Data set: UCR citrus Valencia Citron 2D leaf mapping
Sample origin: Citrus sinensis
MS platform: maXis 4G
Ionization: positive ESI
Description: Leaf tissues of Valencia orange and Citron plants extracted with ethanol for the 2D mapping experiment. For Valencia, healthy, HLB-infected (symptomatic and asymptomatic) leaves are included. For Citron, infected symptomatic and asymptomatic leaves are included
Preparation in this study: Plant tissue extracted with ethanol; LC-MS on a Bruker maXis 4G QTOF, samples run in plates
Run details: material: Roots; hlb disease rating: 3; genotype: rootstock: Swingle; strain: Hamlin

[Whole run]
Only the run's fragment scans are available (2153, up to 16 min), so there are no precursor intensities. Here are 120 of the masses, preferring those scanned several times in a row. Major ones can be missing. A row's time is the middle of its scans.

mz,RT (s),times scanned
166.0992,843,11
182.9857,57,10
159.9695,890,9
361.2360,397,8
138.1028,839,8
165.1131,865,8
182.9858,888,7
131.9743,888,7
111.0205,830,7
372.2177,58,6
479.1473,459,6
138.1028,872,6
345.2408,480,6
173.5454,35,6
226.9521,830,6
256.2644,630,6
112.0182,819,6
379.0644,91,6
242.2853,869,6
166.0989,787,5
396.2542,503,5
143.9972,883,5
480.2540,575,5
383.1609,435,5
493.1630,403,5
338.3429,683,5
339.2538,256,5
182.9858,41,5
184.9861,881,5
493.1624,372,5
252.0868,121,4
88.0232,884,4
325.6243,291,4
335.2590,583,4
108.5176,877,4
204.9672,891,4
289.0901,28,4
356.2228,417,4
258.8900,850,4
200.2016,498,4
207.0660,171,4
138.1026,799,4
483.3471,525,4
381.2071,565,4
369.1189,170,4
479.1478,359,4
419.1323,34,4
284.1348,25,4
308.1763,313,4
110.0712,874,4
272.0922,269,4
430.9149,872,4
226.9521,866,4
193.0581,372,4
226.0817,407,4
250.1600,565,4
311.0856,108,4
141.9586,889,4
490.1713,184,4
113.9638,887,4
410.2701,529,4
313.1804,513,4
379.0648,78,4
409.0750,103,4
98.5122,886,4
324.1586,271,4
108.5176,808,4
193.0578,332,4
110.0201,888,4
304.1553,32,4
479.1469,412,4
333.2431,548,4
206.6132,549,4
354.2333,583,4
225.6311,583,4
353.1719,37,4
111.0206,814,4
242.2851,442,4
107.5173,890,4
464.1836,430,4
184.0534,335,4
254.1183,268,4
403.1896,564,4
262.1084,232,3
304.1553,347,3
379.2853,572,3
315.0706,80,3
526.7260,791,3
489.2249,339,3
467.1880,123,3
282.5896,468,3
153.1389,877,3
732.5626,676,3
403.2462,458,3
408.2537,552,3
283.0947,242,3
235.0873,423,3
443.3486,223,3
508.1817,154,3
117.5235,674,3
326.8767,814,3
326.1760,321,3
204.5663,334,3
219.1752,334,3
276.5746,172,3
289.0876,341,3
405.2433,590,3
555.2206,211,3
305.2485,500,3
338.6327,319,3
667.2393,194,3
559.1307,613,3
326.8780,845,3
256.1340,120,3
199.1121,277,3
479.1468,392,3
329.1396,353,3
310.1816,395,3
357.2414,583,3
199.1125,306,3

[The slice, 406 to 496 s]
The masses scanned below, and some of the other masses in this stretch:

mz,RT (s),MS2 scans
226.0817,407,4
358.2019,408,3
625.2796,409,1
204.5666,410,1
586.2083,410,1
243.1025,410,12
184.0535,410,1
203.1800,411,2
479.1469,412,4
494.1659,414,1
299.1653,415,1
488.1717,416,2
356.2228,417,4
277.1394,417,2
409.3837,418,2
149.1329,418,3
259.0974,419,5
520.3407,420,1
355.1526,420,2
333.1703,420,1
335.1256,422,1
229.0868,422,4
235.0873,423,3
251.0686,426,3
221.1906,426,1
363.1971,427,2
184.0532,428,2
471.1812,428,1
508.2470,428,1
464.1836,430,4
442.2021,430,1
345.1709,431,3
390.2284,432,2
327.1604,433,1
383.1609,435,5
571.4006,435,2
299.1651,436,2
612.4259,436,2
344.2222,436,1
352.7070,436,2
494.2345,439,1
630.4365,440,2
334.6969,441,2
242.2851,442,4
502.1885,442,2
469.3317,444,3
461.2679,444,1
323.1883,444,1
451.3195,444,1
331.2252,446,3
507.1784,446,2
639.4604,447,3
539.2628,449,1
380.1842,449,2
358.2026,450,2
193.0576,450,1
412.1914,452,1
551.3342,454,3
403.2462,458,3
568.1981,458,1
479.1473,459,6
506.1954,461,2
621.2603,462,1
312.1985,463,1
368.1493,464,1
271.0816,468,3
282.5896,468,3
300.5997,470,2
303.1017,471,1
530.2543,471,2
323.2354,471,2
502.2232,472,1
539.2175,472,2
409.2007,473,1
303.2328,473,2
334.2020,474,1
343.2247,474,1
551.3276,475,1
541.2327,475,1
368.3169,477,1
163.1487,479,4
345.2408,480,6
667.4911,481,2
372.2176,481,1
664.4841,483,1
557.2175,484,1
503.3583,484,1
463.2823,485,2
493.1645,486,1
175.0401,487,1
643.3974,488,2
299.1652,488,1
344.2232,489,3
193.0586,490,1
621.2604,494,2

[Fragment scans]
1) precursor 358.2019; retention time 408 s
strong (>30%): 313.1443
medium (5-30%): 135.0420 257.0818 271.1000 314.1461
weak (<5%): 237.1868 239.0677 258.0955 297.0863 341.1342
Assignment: Best ion formula, uncertain: C21H28NO4+.
Fragment ions: m/z 257.0818 C15H13O4+ | m/z 313.1443 C19H21O4+ (C2H7N lost)

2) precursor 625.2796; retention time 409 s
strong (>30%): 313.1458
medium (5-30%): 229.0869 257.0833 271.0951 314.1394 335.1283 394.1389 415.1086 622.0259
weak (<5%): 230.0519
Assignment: Best ion formula, uncertain: C38H41O8+. This scan alone may not settle the call.

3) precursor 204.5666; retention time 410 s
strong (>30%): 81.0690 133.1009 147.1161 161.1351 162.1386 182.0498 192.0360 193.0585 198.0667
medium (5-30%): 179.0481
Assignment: No annotation.

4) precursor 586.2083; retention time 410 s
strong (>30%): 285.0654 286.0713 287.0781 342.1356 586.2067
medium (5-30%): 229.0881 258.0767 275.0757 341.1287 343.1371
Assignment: Ion C33H32NO9+, likely [M+H]+ of C33H31NO9; structure open.

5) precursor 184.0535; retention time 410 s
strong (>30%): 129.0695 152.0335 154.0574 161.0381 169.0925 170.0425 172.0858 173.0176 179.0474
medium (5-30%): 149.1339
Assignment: No confident match or formula.

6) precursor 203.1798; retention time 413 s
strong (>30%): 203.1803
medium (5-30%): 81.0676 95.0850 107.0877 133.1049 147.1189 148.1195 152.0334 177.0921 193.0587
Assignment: Best ion formula, uncertain: C15H23+.

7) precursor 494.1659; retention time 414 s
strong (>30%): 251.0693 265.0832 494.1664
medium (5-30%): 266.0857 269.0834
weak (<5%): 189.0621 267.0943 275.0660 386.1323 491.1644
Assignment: Best ion formula, uncertain: C29H26NaO6+. The selected precursor is its M+1 isotope peak.

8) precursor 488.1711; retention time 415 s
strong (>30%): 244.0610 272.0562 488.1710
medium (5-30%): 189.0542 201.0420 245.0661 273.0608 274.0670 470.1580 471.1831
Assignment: Formula candidates: C20H30N3O9S+, score 0.34.

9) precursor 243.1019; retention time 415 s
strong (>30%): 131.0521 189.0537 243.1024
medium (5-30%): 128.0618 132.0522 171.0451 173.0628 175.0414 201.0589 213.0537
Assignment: Best ion formula, uncertain: C15H15O3+.

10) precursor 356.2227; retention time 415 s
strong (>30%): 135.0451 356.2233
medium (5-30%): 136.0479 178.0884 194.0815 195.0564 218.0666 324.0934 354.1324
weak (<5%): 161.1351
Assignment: Best ion formula, uncertain: C22H30NO3+. This scan alone may not settle the call.
Fragment ions: m/z 135.0451 C8H7O2+ | m/z 194.0815 C10H12NO3+ | m/z 356.2233 C22H30NO3+ precursor

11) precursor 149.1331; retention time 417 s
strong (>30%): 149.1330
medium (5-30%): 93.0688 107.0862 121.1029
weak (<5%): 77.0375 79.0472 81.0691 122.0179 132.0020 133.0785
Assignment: Ion formula C11H17+; adduct and structure open. This scan alone may not settle the call.

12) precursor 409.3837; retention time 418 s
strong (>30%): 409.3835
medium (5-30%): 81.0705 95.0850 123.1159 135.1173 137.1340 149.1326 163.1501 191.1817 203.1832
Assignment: Ion formula C30H49+; adduct and structure open. This scan alone may not settle the call.

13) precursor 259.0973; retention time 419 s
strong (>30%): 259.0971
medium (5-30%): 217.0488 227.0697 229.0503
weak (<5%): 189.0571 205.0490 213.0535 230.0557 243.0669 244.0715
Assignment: Ion formula C15H15O4+; adduct and structure open. This scan alone may not settle the call.

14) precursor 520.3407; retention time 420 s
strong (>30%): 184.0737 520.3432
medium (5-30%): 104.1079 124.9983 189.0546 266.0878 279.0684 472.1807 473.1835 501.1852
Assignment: lysophosphatidylcholine; LPC 18:2; C26H50NO7P; [M+H]+.
Fragment ions: m/z 104.1079 C5H14NO+ | m/z 184.0737 C5H15NO4P+ | m/z 189.0546 C11H9O3+ | m/z 520.3432 C26H51NO7P+ precursor

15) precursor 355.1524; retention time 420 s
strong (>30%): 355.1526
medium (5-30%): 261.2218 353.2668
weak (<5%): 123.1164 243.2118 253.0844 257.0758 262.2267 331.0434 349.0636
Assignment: Ion formula C19H24NaO5+; adduct and structure open. Another ion of the same compound would help confirm this.

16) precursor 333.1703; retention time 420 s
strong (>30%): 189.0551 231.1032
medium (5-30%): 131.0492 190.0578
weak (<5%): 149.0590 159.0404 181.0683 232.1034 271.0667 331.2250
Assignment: Best ion formula, uncertain: C19H25O5+. Another ion of the same compound would help confirm this.
Fragment ions: m/z 131.0492 C9H7O+ | m/z 189.0551 C11H9O3+

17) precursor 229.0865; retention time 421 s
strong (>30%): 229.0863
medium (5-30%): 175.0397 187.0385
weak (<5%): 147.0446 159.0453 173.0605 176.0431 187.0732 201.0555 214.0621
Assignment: Ion C14H13O3+, likely [M+H]+ of C14H12O3; structure open. Class: Coumarins and derivatives. This scan alone may not settle the call.
Fragment ions: m/z 147.0446 C9H7O2+ (C5H6O lost) | m/z 159.0453 C10H7O2+ (C4H6O lost) | m/z 173.0605 C11H9O2+ (C3H4O lost) | m/z 175.0397 C10H7O3+ (C4H6 lost) | m/z 187.0385 C11H7O3+ (C3H6 lost) | m/z 201.0555 C12H9O3+ (C2H4 lost) | m/z 214.0621 C13H10O3+• | m/z 229.0863 C14H13O3+ precursor
Possible structures for C14H12O3 [M+H]+ (probability): Seselin, CC1(C)C=Cc2c(ccc3ccc(=O)oc23)O1 (0.08) | angenomalin, C=C(C)C1Cc2c(ccc3ccc(=O)oc23)O1 (0.07) | other (0.85)

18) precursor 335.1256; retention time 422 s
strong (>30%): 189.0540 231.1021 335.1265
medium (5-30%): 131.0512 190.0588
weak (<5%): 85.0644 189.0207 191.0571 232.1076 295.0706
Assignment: Best ion formula, uncertain: C19H20NaO4+. Another ion of the same compound would help confirm this.

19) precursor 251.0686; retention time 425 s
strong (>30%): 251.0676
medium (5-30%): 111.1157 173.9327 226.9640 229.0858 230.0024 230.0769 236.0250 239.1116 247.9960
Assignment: Ion formula C14H12NaO3+; adduct and structure open. Another ion of the same compound would help confirm this.

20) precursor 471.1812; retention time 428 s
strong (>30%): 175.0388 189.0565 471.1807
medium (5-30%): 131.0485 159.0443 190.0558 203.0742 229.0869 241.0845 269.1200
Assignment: Ion formula C29H27O6+; adduct and structure open. This scan alone may not settle the call.

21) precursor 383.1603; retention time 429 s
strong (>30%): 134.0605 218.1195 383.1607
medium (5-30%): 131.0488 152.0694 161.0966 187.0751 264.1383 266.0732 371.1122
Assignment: Best ion formula, uncertain: C21H23N2O5+. This scan alone may not settle the call.

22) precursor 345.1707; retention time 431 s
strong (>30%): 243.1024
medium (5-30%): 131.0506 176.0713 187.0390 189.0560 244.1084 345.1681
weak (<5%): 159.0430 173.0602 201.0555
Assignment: Ion C20H25O5+, likely [M+H]+ of C20H24O5; structure open. Class: Coumarins and derivatives.
Fragment ions: m/z 187.0390 C11H7O3+ | m/z 189.0560 C11H9O3+ | m/z 201.0555 C12H9O3+ | m/z 243.1024 C15H15O3+
Possible structures for C20H24O5 [M+H]+ (probability): C=C(C)C(COC(=O)CC(C)C)c1c(OC)ccc2ccc(=O)oc12 (0.07) | COc1ccc2ccc(=O)oc2c1CC=C(C)COC(=O)CC(C)C (0.05) | other (0.88)

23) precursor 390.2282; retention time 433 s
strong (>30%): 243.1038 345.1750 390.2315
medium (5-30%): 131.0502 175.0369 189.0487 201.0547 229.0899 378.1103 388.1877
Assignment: Best ion formula, uncertain: C22H32NO5+. This scan alone may not settle the call. Some main peaks are unassigned, so the spectrum may be mixed.

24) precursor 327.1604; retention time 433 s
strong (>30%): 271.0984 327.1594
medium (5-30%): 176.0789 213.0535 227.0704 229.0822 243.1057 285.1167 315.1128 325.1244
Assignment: Best ion formula, uncertain: C20H23O4+. This scan alone may not settle the call.

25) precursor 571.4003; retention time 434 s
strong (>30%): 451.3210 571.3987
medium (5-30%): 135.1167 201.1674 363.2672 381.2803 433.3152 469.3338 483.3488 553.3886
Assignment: Ion formula C35H55O6+; adduct and structure open.

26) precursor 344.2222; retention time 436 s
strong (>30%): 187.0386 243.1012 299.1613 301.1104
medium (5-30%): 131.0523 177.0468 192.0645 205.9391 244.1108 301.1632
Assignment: Best ion formula, uncertain: C21H30NO3+. This scan alone may not settle the call.

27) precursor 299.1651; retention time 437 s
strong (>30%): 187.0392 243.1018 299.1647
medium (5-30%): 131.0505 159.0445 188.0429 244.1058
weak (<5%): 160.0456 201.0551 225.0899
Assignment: Ion C19H23O3+, likely [M+H]+ of C19H22O3; structure open.
Fragment ions: m/z 159.0445 C10H7O2+ | m/z 187.0392 C11H7O3+ | m/z 243.1018 C15H15O3+ (C4H8 lost) | m/z 299.1647 C19H23O3+ precursor

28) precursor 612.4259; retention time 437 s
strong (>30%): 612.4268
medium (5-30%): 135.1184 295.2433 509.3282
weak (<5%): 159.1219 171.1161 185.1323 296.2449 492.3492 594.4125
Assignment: Best ion formula, uncertain: C37H58NO6+.
Fragment ions: m/z 185.1323 C14H17+ | m/z 295.2433 C22H31+ | m/z 492.3492 C32H46NO3+ | m/z 509.3282 C32H45O5+ | m/z 612.4268 C37H58NO6+ precursor

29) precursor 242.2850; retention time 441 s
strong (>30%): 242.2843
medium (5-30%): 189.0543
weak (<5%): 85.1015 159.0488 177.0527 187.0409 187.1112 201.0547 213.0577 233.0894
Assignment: Best ion formula, uncertain: C16H36N+.

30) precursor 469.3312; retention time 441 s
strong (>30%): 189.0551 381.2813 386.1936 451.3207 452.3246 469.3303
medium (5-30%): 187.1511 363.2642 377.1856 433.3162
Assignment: Ion formula C30H45O4+; adduct and structure open. This scan alone may not settle the call.

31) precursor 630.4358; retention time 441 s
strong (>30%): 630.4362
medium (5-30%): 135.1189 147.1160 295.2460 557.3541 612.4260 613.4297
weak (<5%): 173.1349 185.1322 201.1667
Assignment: Best ion formula, uncertain: C35H61NNaO7+.

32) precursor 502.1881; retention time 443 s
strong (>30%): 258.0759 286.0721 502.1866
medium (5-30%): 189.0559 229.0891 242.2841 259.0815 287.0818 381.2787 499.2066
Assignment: Unknown.

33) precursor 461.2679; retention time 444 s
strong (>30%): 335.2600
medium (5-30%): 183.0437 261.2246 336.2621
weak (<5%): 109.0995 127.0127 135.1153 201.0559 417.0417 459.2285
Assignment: Ion formula C23H42O7P+; adduct and structure open.

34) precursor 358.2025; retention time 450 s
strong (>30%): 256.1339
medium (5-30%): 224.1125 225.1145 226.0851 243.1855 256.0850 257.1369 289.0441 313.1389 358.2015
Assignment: Ion formula C21H28NO4+; adduct and structure open.
Fragment ions: m/z 256.1339 C16H18NO2+ | m/z 358.2015 C21H28NO4+ precursor

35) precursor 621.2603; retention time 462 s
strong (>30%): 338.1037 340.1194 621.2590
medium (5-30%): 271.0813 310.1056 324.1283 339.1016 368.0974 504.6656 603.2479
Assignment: Formula only (level 4): C30H33FN8O6, [M+H]+.
Fragment ions: m/z 324.1283 C19H17FN2O2+• | m/z 603.2479 C30H32FN8O5+ (H2O lost) | m/z 621.2590 C30H34FN8O6+ precursor

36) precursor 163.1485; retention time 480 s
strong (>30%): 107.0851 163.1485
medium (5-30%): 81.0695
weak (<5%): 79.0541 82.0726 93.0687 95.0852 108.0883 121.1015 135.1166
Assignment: Ion formula C12H19+; adduct and structure open.
Fragment ions: m/z 79.0541 C6H7+ (C6H12 lost) | m/z 81.0695 C6H9+ (C6H10 lost) | m/z 95.0852 C7H11+ (C5H8 lost) | m/z 107.0851 C8H11+ (C4H8 lost) | m/z 121.1015 C9H13+ (C3H6 lost) | m/z 135.1166 C10H15+ (C2H4 lost) | m/z 163.1485 C12H19+ precursor

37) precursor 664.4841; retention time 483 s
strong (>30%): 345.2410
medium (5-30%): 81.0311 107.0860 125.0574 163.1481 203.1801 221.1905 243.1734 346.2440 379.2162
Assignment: Small ions: 163.1481 C12H19+, 107.0860 C8H11+.

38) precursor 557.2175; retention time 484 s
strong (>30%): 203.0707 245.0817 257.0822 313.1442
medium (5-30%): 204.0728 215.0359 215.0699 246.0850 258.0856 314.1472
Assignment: Ion C33H33O8+, likely [M+H]+ of C33H32O8; structure open. Class: Coumarins and derivatives.
Fragment ions: m/z 203.0707 C12H11O3+ | m/z 215.0699 C13H11O3+ | m/z 245.0817 C14H13O4+ | m/z 257.0822 C15H13O4+ | m/z 313.1442 C19H21O4+
Possible structures for C33H32O8 [M+H]+ (probability): C=CC(C)(C)c1c2c(c(OC3c4c(ccc5ccc(=O)oc45)OC(C)(C)C3O)c3ccc(=O)oc13)C=CC(C)(C)O2 (0.19) | other (0.81)

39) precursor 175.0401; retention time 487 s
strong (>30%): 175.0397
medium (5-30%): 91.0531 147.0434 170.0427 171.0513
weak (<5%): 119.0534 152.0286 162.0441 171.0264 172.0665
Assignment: Best ion formula, uncertain: C10H7O3+. This scan alone may not settle the call.

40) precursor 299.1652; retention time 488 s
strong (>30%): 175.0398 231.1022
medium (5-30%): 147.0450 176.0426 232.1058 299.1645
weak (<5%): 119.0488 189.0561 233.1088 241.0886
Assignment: Ion formula C19H23O3+; adduct and structure open. Class: Coumarins and derivatives.
Fragment ions: m/z 147.0450 C9H7O2+ | m/z 175.0398 C10H7O3+ | m/z 231.1022 C14H15O3+ (C5H8 lost) | m/z 299.1645 C19H23O3+ precursor

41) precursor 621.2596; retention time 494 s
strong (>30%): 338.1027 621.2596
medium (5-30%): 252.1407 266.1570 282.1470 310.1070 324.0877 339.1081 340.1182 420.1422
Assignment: Ion C28H36F3N8O3S+; neutral C28H35F3N8O3S, RDBE 14; structure open.

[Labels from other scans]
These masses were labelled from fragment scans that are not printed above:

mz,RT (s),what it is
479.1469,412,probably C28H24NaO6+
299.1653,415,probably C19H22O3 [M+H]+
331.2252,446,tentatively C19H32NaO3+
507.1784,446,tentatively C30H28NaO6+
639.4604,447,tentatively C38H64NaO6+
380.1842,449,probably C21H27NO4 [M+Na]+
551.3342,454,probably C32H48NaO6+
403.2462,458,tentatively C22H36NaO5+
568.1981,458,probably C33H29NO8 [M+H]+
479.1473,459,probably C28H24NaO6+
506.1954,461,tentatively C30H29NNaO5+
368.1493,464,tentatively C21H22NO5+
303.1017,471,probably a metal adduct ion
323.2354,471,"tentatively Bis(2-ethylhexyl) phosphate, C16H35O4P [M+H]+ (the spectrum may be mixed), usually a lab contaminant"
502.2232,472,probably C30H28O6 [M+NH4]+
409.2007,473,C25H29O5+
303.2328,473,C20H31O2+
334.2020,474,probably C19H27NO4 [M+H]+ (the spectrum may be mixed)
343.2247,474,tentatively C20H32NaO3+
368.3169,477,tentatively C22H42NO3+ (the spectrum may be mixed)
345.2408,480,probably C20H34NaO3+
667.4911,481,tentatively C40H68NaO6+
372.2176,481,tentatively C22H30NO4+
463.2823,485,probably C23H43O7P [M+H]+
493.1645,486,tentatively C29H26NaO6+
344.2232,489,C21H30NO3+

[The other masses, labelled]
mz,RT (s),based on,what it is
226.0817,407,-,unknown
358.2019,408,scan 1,tentatively C21H28NO4+
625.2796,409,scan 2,tentatively C38H41O8+
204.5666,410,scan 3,unknown
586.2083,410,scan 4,probably C33H31NO9 [M+H]+
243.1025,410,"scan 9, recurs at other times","tentatively C15H15O3+ (perhaps background, or a peak's tail)"
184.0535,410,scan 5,unknown
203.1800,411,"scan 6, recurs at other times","tentatively C15H23+ (perhaps background, or a peak's tail)"
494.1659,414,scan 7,perhaps an isotope peak of C29H26NaO6+
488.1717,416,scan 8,unknown
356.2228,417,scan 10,tentatively C22H30NO3+
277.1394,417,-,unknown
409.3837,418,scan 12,probably C30H49+
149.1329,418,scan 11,probably C11H17+
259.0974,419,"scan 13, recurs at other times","probably C15H15O4+ (perhaps background, or a peak's tail)"
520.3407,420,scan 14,"LPC 18:2, C26H50NO7P [M+H]+"
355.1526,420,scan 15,probably C19H24NaO5+
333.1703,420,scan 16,tentatively C19H25O5+
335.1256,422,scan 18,tentatively C19H20NaO4+
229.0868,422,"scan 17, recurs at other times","probably C14H12O3 [M+H]+ (perhaps background, or a peak's tail)"
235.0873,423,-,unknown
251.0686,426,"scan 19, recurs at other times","probably C14H12NaO3+ (perhaps background, or a peak's tail)"
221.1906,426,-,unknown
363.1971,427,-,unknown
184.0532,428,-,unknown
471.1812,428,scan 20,probably C29H27O6+
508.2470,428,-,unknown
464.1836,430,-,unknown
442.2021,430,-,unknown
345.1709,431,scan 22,probably C20H24O5 [M+H]+
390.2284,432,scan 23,tentatively C22H32NO5+ (the spectrum may be mixed)
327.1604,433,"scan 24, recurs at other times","tentatively C20H23O4+ (perhaps background, or a peak's tail)"
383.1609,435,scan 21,tentatively C21H23N2O5+
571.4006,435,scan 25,probably C35H55O6+
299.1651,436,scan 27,probably C19H22O3 [M+H]+
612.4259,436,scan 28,tentatively C37H58NO6+
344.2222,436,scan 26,tentatively C21H30NO3+
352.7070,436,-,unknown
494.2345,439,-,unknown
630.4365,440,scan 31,tentatively C35H61NNaO7+
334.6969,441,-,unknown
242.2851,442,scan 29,tentatively C16H36N+
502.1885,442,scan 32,unknown
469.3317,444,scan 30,probably C30H45O4+
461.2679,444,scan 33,probably C23H42O7P+
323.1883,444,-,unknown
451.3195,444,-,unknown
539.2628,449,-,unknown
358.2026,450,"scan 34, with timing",probably [M+H]+ of the molecule that gives 380.1842 (C21H27NO4)
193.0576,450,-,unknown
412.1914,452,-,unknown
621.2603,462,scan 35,probably C30H33FN8O6 [M+H]+
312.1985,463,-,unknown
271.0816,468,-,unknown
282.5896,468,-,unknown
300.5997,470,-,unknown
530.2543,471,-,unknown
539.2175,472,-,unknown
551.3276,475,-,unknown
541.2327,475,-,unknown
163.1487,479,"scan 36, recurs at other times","C12H19+ (perhaps background, or a peak's tail)"
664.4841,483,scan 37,unknown
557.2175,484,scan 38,probably C33H32O8 [M+H]+
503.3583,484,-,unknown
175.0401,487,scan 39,tentatively C10H7O3+
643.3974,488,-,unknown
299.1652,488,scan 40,C19H23O3+
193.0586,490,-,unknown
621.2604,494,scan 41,C28H36F3N8O3S+

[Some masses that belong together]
- At 449 s, 2 masses probably come from one molecule, C21H27NO4: 380.1842 [M+Na]+ and 358.2026 [M+H]+.